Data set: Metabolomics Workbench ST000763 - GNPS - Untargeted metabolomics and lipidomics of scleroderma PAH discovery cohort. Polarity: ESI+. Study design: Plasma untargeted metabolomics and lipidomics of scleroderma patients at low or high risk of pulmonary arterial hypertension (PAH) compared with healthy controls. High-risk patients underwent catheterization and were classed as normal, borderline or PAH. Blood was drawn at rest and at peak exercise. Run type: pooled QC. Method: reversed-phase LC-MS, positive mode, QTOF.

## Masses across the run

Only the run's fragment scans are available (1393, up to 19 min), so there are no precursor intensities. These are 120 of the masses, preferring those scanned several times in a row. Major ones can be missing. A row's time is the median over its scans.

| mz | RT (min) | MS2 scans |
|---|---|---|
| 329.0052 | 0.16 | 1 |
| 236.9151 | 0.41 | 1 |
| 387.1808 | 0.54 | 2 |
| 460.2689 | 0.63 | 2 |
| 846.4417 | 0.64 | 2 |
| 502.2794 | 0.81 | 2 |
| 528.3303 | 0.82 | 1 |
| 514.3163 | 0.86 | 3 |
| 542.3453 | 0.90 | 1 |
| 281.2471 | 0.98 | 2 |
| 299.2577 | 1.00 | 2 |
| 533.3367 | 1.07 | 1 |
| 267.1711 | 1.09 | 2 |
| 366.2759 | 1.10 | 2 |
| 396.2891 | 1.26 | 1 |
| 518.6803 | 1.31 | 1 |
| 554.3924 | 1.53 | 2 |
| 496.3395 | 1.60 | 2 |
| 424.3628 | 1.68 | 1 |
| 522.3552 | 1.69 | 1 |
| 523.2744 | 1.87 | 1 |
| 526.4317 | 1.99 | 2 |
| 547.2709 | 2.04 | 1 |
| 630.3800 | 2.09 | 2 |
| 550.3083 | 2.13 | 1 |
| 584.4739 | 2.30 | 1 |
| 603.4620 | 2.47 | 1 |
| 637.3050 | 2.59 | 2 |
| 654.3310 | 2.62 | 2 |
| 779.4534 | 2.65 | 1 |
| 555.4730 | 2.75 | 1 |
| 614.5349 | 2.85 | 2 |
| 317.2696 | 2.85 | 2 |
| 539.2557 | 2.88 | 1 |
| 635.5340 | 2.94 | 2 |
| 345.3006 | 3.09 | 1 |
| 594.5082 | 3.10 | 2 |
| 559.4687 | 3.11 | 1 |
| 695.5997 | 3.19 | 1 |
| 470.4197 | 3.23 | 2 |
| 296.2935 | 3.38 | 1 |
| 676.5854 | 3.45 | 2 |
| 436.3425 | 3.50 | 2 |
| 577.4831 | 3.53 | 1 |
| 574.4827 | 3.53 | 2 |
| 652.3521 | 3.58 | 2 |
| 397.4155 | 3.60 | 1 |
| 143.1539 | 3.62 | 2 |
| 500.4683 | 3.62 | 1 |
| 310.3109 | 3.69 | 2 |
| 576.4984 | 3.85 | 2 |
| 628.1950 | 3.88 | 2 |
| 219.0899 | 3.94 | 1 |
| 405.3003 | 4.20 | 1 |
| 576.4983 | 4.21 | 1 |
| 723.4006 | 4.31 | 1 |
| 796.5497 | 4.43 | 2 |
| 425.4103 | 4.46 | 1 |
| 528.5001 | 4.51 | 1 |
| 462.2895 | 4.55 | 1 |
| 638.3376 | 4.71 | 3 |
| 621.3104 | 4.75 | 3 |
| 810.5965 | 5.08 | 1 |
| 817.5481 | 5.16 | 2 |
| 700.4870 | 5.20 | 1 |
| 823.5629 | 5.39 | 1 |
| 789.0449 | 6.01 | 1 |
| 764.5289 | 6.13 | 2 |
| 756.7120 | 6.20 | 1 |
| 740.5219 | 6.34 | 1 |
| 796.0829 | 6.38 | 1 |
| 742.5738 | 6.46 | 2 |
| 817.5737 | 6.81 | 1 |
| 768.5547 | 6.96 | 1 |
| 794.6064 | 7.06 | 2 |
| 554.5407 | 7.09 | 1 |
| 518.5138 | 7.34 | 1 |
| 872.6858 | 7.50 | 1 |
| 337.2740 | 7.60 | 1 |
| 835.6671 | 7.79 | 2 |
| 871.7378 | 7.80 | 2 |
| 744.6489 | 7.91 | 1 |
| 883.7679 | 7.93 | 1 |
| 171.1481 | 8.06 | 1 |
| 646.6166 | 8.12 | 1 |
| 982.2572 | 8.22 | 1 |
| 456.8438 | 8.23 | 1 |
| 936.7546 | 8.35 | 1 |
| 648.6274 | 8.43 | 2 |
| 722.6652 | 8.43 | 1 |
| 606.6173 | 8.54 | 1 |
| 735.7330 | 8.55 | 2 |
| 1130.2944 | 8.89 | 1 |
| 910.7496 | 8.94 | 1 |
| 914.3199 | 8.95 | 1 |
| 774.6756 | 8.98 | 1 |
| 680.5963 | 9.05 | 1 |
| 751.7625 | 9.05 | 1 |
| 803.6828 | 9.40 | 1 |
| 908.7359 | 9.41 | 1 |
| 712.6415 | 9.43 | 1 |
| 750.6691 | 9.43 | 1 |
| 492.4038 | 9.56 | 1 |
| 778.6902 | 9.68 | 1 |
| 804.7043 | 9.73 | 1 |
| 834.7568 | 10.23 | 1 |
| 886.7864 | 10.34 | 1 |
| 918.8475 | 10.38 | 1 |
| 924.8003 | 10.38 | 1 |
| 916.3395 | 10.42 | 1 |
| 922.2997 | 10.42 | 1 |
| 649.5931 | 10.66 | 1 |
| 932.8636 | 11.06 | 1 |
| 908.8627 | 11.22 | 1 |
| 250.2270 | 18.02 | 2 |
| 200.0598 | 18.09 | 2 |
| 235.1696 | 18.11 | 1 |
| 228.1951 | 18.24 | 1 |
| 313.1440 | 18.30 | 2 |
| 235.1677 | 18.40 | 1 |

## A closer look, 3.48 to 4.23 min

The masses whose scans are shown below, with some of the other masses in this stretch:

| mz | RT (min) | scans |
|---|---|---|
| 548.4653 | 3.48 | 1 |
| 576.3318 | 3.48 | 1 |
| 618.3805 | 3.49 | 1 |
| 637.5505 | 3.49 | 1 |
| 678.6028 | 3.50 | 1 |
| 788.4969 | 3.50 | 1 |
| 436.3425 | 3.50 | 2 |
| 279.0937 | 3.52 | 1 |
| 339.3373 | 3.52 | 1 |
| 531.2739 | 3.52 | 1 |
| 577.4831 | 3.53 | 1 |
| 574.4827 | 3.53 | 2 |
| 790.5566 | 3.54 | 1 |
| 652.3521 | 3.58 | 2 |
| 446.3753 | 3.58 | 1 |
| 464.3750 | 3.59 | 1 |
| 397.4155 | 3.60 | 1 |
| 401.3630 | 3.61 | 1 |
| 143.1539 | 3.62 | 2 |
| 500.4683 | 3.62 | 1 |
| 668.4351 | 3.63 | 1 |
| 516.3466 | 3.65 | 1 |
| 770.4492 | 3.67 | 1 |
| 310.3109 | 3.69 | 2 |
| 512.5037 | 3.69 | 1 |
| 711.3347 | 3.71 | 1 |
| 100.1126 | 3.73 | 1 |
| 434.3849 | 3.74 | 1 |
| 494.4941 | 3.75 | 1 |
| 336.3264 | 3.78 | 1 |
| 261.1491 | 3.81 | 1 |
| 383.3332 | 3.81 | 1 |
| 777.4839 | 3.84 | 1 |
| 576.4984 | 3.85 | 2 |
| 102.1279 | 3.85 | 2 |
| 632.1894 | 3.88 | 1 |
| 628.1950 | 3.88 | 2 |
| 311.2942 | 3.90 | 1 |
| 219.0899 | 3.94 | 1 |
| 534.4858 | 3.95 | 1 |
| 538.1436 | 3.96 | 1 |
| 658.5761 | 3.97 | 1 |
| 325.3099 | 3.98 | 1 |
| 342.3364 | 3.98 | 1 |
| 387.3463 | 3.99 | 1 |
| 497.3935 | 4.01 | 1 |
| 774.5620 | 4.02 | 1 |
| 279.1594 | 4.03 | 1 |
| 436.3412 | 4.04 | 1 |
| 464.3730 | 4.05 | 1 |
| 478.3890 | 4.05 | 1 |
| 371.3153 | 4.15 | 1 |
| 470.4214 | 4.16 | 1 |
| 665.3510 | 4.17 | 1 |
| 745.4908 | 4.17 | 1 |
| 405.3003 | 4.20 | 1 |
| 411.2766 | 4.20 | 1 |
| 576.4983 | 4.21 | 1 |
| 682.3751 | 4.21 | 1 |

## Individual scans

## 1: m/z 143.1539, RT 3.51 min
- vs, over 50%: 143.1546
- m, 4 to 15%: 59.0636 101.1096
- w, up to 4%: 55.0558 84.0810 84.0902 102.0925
Tentative composition C8H19N2+. This scan alone may not settle the call.

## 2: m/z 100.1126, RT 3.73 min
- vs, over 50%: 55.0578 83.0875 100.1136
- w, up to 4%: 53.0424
The ion is C6H14N+.

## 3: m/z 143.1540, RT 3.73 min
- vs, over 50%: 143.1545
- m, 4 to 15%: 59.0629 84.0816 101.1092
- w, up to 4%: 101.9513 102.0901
Tentative composition C8H19N2+. Another ion of the same compound would help confirm this.

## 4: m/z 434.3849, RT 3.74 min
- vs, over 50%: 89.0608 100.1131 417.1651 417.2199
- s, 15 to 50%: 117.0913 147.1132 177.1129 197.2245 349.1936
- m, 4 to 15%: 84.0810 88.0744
By mass alone: 147.1132 C6H15N2O2+, 100.1131 C6H14N+, 89.0608 C4H9O2+, 84.0810 C5H10N+. Often a marker: 89.0608 (polyethylene glycol unit); isomers are possible.

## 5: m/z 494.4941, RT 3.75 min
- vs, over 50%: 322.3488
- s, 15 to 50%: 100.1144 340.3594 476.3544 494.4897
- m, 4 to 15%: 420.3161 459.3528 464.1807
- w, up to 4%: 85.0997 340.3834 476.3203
Tentative composition C32H64NO2+.
Peaks:
- 322.3488 C22H44N+
- 340.3594 C22H46NO+
- 494.4897 precursor

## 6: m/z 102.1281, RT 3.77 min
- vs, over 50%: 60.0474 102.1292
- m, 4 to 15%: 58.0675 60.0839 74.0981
Tentative composition C6H16N+.

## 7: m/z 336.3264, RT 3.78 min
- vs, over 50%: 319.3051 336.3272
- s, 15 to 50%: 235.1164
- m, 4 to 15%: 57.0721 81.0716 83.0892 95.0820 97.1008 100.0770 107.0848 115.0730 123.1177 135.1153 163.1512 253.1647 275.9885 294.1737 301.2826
The ion is C22H42NO+. This scan alone may not settle the call.

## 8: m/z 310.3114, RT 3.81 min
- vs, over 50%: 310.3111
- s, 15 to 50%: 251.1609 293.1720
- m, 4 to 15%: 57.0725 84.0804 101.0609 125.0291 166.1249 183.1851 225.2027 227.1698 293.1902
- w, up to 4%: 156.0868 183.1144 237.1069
Tentative composition C20H40NO+. Possibly formed in the source.

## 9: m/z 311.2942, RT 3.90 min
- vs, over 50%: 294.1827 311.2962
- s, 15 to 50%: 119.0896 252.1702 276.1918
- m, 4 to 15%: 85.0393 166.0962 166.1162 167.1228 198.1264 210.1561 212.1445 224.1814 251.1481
The ion is C20H39O2+. This scan alone may not settle the call.

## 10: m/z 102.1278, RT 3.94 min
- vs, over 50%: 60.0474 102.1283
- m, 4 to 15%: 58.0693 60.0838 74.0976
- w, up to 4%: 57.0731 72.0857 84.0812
Tentative composition C6H16N+.

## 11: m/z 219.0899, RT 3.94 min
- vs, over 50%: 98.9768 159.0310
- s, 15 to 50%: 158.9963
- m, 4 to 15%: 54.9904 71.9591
Reads as metal adduct ion.

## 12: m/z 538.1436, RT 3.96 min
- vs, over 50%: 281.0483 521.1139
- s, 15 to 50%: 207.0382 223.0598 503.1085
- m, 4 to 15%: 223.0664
Reads as siloxane background ion.

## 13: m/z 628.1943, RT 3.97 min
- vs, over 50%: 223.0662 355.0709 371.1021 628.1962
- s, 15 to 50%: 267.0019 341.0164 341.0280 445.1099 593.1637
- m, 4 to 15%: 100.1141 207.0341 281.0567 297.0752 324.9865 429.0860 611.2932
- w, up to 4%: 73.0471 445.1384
Reads as siloxane background ion.

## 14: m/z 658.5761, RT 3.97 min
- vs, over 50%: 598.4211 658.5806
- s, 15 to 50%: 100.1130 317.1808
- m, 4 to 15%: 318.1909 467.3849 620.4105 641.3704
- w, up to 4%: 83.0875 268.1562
Tentative composition C42H76NO4+. This scan alone may not settle the call.

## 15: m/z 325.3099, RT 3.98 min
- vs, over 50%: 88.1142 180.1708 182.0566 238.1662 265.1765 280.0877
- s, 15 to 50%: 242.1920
Tentative composition C21H41O2+. This scan alone may not settle the call.

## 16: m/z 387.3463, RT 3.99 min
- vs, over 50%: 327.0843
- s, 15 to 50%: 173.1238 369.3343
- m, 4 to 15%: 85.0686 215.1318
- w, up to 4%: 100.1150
The ion is C23H47O4+. This scan alone may not settle the call. Much of the strong signal is not assigned to this ion.

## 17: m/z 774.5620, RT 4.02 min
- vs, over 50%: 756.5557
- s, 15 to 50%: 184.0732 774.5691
Tentatively the lipid PC 34:2;O (C42H80NO9P, [M+H]+). This scan alone may not settle the call.
Peaks:
- 184.0732 C5H15NO4P+
- 756.5557 C42H79NO8P+ (loss of H2O)
- 774.5691 precursor

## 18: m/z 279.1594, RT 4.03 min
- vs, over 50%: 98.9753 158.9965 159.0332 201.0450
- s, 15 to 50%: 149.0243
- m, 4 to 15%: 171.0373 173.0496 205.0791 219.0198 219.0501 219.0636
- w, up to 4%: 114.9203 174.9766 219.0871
Likely calcium adduct ion: CaC10H27N2O4+.

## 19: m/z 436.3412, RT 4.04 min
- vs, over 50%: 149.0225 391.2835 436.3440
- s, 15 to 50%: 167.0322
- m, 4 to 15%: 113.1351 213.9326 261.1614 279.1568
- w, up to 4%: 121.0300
Tentative composition C26H46NO4+. This spectrum alone may not be enough to confirm it.

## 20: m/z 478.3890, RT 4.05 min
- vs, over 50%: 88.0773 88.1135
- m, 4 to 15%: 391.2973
Tentative composition C29H52NO4+. This scan alone may not settle the call.

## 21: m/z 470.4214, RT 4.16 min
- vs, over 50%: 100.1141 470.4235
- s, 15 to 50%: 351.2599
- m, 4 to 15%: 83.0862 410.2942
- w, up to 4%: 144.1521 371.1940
The ion is C28H56NO4+. This scan alone may not settle the call.

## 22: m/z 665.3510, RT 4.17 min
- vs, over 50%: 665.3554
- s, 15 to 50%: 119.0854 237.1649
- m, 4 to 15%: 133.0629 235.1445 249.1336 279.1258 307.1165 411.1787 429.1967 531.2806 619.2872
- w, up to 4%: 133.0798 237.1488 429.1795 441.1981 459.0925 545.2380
By mass alone: 119.0854 C9H11+.

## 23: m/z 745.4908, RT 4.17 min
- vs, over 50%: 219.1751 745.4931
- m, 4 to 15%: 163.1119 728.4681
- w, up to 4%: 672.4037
Tentatively CC(C)(C)c1cc(Cn2c(=O)n(Cc3cc(C(C)(C)C)c(O)c(C(C)(C)C)c3)c(=O)n(Cc3cc(C(C)(C)C)c(O)c(C(C)(C)C)c3)c2=O)ccc1O (C44H61N3O6, [M+NH4]+). Class: Benzene and substituted derivatives.
Structure candidates for C44H61N3O6 [M+NH4]+, most likely first:
- CC(C)(C)c1cc(Cn2c(=O)n(Cc3cc(C(C)(C)C)c(O)c(C(C)(C)C)c3)c(=O)n(Cc3cc(C(C)(C)C)c(O)c(C(C)(C)C)c3)c2=O)ccc1O: 0.67
- other: 0.33
Peaks:
- 163.1119 C11H15O+
- 219.1751 C15H23O+
- 728.4681 C44H62N3O6+ (loss of NH3)
- 745.4931 precursor

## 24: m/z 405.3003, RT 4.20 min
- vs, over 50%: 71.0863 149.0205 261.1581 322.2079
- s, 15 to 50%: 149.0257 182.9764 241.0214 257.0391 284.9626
The ion is C25H41O4+. This scan alone may not settle the call.

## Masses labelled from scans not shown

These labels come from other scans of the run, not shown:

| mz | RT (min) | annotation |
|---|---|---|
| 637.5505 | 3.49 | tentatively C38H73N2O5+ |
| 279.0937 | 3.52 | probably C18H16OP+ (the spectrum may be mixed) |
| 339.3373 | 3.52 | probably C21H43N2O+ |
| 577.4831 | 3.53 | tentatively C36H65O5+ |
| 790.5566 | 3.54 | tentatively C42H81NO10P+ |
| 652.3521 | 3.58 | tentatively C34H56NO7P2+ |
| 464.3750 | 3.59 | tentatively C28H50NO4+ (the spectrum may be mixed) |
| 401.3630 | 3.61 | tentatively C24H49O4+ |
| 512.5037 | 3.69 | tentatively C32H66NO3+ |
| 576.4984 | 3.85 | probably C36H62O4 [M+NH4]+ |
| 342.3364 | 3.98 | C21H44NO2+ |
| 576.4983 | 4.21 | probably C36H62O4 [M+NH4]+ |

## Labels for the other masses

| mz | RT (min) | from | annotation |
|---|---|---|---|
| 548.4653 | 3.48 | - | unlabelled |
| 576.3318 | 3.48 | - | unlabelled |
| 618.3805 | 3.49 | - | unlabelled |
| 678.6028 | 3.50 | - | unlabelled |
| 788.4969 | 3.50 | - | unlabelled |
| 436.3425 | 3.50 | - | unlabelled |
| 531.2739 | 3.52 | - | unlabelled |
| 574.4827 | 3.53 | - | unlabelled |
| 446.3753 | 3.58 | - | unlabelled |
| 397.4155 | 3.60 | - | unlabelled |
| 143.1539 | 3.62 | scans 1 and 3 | tentatively C8H19N2+ |
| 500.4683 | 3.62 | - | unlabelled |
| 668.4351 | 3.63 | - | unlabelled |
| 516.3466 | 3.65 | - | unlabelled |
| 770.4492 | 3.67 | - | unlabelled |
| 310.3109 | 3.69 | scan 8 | tentatively C20H40NO+ |
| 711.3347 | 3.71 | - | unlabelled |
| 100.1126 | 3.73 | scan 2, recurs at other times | probably C6H14N+ (perhaps background, or a peak's tail) |
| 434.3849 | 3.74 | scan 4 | unlabelled |
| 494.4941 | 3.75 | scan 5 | tentatively C32H64NO2+ |
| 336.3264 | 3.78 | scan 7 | probably C22H42NO+ |
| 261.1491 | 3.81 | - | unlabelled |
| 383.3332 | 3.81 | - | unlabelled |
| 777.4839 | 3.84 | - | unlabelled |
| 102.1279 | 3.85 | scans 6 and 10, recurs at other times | tentatively C6H16N+ (perhaps background, or a peak's tail) |
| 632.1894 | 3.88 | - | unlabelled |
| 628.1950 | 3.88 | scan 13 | probably a siloxane background ion |
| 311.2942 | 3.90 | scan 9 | probably C20H39O2+ |
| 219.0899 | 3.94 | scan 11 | probably a metal adduct ion |
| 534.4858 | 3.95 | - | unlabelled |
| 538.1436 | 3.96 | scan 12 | probably a siloxane background ion |
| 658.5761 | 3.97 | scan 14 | tentatively C42H76NO4+ |
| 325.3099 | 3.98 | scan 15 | tentatively C21H41O2+ |
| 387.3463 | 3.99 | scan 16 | probably C23H47O4+ (the spectrum may be mixed) |
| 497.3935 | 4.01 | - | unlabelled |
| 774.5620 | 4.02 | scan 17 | tentatively PC 34:2;O, C42H80NO9P [M+H]+ |
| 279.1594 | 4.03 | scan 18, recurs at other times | probably a calcium adduct ion (perhaps background, or a peak's tail) |
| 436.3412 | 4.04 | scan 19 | tentatively C26H46NO4+ |
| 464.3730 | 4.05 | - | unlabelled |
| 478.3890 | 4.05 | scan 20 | tentatively C29H52NO4+ |
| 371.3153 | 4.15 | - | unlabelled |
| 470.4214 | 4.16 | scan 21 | probably C28H56NO4+ |
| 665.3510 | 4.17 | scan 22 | unlabelled |
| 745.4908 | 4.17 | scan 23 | tentatively CC(C)(C)c1cc(Cn2c(=O)n(Cc3cc(C(C)(C)C)c(O)c(C(C)(C)C)c3)c(=O)n(Cc3cc(C(C)(C)C)c(O)c(C(C)(C)C)c3)c2=O)ccc1O, C44H61N3O6 [M+NH4]+, usually a lab contaminant |
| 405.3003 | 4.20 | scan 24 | probably C25H41O4+ |
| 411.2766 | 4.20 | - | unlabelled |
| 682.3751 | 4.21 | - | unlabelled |